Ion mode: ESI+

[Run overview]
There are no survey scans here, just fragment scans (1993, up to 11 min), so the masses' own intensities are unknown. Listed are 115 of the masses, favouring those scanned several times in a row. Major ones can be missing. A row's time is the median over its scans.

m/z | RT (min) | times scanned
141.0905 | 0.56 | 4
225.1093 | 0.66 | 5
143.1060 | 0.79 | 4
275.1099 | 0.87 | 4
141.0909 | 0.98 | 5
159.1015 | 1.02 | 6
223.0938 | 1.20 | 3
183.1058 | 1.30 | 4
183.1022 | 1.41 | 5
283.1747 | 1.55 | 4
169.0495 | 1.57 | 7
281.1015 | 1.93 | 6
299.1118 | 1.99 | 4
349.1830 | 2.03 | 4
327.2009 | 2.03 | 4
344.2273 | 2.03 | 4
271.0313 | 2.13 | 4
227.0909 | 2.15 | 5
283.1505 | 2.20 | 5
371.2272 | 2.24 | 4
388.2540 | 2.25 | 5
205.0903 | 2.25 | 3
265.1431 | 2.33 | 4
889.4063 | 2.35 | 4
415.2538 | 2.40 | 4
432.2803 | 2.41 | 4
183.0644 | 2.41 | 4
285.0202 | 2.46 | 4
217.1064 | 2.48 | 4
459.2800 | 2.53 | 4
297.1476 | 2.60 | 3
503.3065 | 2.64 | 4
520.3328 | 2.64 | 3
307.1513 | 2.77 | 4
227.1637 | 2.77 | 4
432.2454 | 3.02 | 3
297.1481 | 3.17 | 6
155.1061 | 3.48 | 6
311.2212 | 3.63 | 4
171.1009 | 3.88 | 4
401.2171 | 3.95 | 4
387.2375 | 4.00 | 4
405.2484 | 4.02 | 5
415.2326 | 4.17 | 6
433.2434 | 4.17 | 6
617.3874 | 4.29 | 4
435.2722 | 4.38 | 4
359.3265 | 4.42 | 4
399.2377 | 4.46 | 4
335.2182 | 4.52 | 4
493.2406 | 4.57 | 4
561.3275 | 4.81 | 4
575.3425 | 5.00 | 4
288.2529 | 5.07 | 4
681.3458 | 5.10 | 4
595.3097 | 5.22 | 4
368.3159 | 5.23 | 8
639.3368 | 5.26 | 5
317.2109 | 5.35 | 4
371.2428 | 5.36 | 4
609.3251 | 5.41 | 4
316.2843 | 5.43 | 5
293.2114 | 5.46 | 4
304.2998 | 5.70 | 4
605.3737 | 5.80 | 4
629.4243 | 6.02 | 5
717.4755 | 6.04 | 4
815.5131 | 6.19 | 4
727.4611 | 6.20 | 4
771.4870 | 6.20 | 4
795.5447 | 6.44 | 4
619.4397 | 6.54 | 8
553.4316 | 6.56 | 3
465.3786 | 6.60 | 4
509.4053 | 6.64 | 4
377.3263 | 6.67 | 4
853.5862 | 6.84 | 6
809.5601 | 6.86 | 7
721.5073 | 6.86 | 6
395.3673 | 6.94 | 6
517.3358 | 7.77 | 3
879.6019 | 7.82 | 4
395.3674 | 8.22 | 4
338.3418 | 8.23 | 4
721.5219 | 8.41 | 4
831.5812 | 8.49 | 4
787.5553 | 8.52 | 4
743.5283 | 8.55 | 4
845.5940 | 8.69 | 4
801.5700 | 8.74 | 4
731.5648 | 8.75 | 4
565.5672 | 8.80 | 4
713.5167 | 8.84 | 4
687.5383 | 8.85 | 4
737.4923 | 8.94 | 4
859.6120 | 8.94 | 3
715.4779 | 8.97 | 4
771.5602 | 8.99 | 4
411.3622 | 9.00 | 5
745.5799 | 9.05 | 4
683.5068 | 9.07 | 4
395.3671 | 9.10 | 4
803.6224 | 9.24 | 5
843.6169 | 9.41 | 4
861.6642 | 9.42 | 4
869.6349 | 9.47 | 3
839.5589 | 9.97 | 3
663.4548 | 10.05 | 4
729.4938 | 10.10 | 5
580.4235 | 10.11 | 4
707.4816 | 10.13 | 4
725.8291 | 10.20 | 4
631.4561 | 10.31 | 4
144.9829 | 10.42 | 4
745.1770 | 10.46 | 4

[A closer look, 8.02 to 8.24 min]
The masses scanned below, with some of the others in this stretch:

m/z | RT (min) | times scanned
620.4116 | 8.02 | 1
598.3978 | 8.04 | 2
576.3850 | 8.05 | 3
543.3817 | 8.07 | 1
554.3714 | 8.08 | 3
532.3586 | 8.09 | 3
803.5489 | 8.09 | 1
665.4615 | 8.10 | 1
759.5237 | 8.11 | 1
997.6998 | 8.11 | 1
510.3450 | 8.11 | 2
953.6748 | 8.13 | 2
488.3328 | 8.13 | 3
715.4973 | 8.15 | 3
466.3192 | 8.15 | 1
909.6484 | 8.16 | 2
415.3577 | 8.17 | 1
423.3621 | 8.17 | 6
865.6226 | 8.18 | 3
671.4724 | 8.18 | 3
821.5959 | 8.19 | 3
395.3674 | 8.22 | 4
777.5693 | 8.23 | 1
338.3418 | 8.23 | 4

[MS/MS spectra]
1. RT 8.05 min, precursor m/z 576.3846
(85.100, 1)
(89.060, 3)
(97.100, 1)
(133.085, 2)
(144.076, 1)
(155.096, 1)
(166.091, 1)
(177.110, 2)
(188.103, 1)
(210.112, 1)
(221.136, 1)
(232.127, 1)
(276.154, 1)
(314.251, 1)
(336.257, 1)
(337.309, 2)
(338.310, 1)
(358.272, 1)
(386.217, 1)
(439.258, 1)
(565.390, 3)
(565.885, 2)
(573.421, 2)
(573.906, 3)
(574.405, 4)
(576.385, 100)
By mass alone: 144.076 C5H10N3O2+, 133.085 C6H13O3+, 89.060 C4H9O2+, 85.100 C6H13+. Commonly read as 133.085 (polyethylene glycol unit), 89.060 (polyethylene glycol unit), though other structures fit. Formula: undetermined. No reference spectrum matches.

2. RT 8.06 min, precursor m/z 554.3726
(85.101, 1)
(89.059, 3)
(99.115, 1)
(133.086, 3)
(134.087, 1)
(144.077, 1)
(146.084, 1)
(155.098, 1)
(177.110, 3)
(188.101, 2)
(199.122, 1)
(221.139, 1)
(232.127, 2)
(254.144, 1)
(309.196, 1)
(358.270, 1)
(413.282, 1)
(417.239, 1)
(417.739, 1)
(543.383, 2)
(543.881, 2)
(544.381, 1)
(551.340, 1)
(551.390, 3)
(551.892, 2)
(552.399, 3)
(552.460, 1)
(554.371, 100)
By mass alone: 133.086 C6H13O3+, 89.059 C4H9O2+, 85.101 C6H13+. Commonly read as 133.086 (polyethylene glycol unit), 89.059 (polyethylene glycol unit), though other structures fit. Formula: undetermined. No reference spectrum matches.

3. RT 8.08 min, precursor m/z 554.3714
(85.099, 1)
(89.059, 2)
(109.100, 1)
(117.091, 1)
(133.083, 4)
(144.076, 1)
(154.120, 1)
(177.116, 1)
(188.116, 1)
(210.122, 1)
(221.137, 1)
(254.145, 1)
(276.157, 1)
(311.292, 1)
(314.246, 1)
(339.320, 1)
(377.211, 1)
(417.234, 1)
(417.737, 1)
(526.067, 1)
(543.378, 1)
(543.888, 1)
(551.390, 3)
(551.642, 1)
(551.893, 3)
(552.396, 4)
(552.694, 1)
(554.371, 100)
By mass alone: 117.091 C6H13O2+, 109.100 C8H13+, 89.059 C4H9O2+. Commonly read as 89.059 (polyethylene glycol unit), though other structures fit. Formula: undetermined. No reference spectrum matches.

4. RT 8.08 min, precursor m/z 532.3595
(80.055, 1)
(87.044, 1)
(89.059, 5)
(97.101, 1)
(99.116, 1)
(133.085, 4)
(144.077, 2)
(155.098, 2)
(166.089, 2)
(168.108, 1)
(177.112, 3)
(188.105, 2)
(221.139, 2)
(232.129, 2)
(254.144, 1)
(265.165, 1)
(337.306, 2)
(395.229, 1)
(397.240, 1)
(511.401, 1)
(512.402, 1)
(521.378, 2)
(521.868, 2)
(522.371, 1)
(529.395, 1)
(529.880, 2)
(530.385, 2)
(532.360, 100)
By mass alone: 99.116 C7H15+, 97.101 C7H13+, 89.059 C4H9O2+, 87.044 C4H7O2+. Commonly read as 89.059 (polyethylene glycol unit), though other structures fit. Formula: undetermined. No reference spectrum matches.

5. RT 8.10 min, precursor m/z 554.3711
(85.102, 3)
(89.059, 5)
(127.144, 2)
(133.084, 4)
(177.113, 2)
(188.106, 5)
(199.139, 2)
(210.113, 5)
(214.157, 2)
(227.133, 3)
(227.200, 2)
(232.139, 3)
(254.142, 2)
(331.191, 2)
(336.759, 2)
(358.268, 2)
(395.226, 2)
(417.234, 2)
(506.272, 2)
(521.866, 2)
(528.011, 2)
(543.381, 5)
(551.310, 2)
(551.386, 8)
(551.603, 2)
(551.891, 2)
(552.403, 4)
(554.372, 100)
By mass alone: 89.059 C4H9O2+, 85.102 C6H13+. Commonly read as 89.059 (polyethylene glycol unit), though other structures fit. Formula: undetermined. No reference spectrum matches.

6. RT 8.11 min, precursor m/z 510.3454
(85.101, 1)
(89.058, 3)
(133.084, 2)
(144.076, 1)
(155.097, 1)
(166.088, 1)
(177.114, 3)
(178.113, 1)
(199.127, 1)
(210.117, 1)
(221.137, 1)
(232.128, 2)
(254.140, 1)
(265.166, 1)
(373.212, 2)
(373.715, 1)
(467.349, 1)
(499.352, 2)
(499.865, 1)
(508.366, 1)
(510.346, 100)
Ion formula probably C25H54NO5P2+. This scan alone may not settle the call.

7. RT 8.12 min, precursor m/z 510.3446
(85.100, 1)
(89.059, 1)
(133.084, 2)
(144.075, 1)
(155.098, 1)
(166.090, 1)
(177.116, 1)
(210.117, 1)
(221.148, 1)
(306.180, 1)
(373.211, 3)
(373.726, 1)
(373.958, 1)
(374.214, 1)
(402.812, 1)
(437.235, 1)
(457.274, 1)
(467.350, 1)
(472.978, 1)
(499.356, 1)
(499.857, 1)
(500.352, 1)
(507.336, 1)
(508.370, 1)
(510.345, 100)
Ion formula probably C25H54NO5P2+. This scan alone may not settle the call.

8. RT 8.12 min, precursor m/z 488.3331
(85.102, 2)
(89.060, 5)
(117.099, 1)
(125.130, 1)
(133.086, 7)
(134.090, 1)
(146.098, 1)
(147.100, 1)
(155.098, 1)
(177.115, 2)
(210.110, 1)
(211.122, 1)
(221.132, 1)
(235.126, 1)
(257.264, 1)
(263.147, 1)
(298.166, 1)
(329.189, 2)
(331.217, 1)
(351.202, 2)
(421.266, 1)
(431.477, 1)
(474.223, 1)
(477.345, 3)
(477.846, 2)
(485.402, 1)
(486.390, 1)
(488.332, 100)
By mass alone: 133.086 C6H13O3+, 85.102 C6H13+. Commonly read as 133.086 (polyethylene glycol unit), though other structures fit. Formula: undetermined. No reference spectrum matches.

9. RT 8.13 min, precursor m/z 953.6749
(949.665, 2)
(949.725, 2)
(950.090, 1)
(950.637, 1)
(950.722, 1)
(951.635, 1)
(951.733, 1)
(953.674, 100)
Ion formula probably C48H98NaO16+. Another ion of the same compound would help confirm this.

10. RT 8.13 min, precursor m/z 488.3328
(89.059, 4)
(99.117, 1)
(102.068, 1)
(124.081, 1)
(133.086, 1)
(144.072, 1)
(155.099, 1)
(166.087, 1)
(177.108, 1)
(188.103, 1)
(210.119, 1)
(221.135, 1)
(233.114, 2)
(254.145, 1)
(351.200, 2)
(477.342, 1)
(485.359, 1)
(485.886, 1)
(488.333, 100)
By mass alone: 133.086 C6H13O3+, 99.117 C7H15+, 89.059 C4H9O2+. Commonly read as 133.086 (polyethylene glycol unit), 89.059 (polyethylene glycol unit), though other structures fit. Formula: undetermined. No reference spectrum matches.

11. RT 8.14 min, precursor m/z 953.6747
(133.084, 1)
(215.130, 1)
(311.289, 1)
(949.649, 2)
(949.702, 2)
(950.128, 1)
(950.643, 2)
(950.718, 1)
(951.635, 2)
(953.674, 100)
Ion formula C48H98NaO16+; adduct and structure open. Another ion of the same compound would help confirm this.

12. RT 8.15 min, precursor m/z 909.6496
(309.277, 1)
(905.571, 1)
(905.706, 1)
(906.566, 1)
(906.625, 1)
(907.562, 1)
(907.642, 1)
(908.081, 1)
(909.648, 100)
Ion formula probably C46H94NaO15+. Another ion of the same compound would help confirm this.

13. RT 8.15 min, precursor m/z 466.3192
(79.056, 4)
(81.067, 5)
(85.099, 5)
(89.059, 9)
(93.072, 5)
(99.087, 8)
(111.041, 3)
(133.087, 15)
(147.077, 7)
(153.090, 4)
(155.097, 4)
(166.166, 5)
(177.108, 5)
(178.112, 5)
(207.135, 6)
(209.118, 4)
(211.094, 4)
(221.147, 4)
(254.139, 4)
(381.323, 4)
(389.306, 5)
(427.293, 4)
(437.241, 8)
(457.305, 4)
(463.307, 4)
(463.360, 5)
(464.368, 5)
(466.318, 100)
By mass alone: 89.059 C4H9O2+. Commonly read as 89.059 (polyethylene glycol unit), though other structures fit. Formula: undetermined. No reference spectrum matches.

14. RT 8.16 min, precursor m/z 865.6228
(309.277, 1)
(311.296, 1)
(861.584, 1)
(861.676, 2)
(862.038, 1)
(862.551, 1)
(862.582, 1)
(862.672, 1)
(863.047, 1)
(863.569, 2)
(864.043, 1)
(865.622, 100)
Ion formula probably C44H90NaO14+. Another ion of the same compound would help confirm this.

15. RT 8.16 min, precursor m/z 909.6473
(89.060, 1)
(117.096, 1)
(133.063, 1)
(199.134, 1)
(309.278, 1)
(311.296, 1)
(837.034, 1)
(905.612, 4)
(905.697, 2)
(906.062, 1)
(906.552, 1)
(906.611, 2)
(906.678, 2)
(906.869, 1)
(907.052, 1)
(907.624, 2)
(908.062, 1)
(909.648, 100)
Ion formula probably C46H94NaO15+. Another ion of the same compound would help confirm this.

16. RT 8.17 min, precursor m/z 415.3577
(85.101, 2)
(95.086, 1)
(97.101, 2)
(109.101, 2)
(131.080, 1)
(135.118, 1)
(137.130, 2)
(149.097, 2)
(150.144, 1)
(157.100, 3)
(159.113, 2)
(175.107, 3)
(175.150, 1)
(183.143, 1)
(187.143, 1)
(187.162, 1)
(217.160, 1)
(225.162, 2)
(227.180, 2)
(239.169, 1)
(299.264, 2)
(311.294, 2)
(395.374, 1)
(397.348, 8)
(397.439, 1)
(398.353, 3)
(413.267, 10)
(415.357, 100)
Ion formula C28H47O2+; adduct and structure open. This scan alone may not settle the call.

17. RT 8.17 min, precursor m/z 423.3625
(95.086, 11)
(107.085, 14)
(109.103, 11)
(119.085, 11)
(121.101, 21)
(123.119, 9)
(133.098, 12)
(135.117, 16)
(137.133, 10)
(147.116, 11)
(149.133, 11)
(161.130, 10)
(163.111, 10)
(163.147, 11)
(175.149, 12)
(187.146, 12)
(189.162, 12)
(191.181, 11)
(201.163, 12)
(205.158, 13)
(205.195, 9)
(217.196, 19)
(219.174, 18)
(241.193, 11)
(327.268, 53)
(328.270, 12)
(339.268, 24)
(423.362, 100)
Ion C30H47O+, likely [M+H]+ of C30H46O; structure open. Estimated probability 0.83.
Peak formulas, by exact mass:
- m/z 95.086 C7H11+
- m/z 107.085 C8H11+
- m/z 119.085 C9H11+
- m/z 121.101 C9H13+
- m/z 135.117 C10H15+
- m/z 137.133 C10H17+
- m/z 147.116 C11H15+
- m/z 163.111 C11H15O+
- m/z 163.147 C12H19+
- m/z 201.163 C15H21+
- m/z 205.158 C14H21O+
- m/z 205.195 C15H25+
- m/z 219.174 C15H23O+
- m/z 241.193 C18H25+
- m/z 327.268 C23H35O+ (C7H12 lost)
- m/z 339.268 C24H35O+ (C6H12 lost)
- m/z 423.362 precursor

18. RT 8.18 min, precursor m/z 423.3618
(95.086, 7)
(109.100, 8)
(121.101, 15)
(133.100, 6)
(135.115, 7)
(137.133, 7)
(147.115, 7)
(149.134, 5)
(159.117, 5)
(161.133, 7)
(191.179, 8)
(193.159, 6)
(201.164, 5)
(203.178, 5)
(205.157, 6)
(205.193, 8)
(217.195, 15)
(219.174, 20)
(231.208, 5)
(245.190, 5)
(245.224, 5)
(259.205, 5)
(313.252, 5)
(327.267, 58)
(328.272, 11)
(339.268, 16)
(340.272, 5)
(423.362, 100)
Ion C30H47O+, likely [M+H]+ of C30H46O; structure open. Estimated probability 0.85.
Peak formulas, by exact mass:
- m/z 95.086 C7H11+
- m/z 109.100 C8H13+
- m/z 121.101 C9H13+
- m/z 133.100 C10H13+
- m/z 135.115 C10H15+
- m/z 137.133 C10H17+
- m/z 159.117 C12H15+
- m/z 161.133 C12H17+
- m/z 191.179 C14H23+
- m/z 193.159 C13H21O+
- m/z 201.164 C15H21+
- m/z 203.178 C15H23+
- m/z 217.195 C16H25+
- m/z 219.174 C15H23O+
- m/z 259.205 C18H27O+
- m/z 313.252 C22H33O+
- m/z 327.267 C23H35O+ (C7H12 lost)
- m/z 339.268 C24H35O+ (C6H12 lost)
- m/z 423.362 precursor

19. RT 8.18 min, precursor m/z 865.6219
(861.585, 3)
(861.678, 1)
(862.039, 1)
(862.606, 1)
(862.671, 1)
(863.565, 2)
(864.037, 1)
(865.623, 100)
Ion formula probably C44H90NaO14+. Another ion of the same compound would help confirm this.

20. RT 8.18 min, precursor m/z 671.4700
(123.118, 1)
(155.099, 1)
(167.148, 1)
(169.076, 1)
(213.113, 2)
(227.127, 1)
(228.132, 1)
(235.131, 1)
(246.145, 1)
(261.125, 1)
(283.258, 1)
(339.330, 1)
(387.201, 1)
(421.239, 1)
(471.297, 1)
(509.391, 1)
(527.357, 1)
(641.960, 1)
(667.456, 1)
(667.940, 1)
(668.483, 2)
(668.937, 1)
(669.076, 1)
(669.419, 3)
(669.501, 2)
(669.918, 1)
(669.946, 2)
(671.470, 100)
Ion formula probably C37H67O10+. This scan alone may not settle the call.

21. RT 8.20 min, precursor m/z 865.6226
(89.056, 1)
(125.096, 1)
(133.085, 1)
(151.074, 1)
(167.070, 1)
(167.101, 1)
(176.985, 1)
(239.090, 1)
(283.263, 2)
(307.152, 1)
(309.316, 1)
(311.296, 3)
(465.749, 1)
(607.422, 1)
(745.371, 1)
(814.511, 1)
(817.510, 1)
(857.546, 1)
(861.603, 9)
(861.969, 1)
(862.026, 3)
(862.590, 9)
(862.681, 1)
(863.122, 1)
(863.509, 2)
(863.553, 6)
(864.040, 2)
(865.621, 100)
Ion formula probably C44H90NaO14+. Another ion of the same compound would help confirm this.

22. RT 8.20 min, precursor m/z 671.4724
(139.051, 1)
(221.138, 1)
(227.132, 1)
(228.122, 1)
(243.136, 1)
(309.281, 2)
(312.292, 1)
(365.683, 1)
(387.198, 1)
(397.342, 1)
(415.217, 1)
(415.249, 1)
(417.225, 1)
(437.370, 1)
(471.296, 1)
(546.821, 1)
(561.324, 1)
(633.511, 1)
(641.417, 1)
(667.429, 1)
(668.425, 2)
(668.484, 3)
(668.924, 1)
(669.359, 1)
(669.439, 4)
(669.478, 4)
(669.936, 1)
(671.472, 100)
Ion formula C37H67O10+; adduct and structure open. This scan alone may not settle the call.

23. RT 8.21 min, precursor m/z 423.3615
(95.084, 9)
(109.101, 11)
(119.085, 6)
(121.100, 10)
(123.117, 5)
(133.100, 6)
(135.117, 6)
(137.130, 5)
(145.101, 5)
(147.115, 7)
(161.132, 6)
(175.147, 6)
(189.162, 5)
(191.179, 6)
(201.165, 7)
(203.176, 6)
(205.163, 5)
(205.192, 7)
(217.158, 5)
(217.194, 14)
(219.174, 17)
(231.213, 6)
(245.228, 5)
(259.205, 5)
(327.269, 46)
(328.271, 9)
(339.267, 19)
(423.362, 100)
Ion C30H47O+, likely [M+H]+ of C30H46O; structure open. Estimated probability 0.84.
Peak formulas, by exact mass:
- m/z 109.101 C8H13+
- m/z 119.085 C9H11+
- m/z 121.100 C9H13+
- m/z 123.117 C9H15+
- m/z 133.100 C10H13+
- m/z 145.101 C11H13+
- m/z 147.115 C11H15+
- m/z 161.132 C12H17+
- m/z 175.147 C13H19+
- m/z 191.179 C14H23+
- m/z 217.158 C15H21O+
- m/z 217.194 C16H25+
- m/z 219.174 C15H23O+
- m/z 259.205 C18H27O+
- m/z 339.267 C24H35O+ (C6H12 lost)
- m/z 423.362 precursor

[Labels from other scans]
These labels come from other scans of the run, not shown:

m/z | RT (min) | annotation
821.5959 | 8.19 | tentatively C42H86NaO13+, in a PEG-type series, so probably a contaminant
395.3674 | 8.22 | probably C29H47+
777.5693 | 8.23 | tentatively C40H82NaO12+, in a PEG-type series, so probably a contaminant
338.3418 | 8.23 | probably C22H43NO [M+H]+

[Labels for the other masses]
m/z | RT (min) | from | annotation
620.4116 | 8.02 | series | probably a PEG-type polymer or detergent, in a series 44.026 Da apart in neutral mass
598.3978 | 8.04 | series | probably a PEG-type polymer or detergent, in a series 44.026 Da apart in neutral mass
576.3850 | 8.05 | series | probably a PEG-type polymer or detergent, in a series 44.026 Da apart in neutral mass
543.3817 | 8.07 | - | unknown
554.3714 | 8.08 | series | probably a PEG-type polymer or detergent, in a series 44.026 Da apart in neutral mass
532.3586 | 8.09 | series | probably a PEG-type polymer or detergent, in a series 44.026 Da apart in neutral mass
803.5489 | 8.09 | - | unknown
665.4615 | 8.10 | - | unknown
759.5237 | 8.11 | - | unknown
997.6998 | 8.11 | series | probably a PEG-type polymer or detergent, in a series 44.026 Da apart in neutral mass
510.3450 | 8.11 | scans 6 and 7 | tentatively C25H54NO5P2+, in a PEG-type series, so probably a contaminant
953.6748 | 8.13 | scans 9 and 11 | tentatively C48H98NaO16+, in a PEG-type series, so probably a contaminant
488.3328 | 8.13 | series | probably a PEG-type polymer or detergent, in a series 44.026 Da apart in neutral mass
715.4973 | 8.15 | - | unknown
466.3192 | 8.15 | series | probably a PEG-type polymer or detergent, in a series 44.026 Da apart in neutral mass
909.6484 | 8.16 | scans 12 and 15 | tentatively C46H94NaO15+, in a PEG-type series, so probably a contaminant
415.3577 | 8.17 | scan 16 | probably C28H47O2+
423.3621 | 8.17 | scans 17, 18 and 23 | probably C30H46O [M+H]+
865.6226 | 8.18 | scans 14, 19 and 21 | tentatively C44H90NaO14+, in a PEG-type series, so probably a contaminant
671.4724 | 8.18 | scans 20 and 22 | tentatively C37H67O10+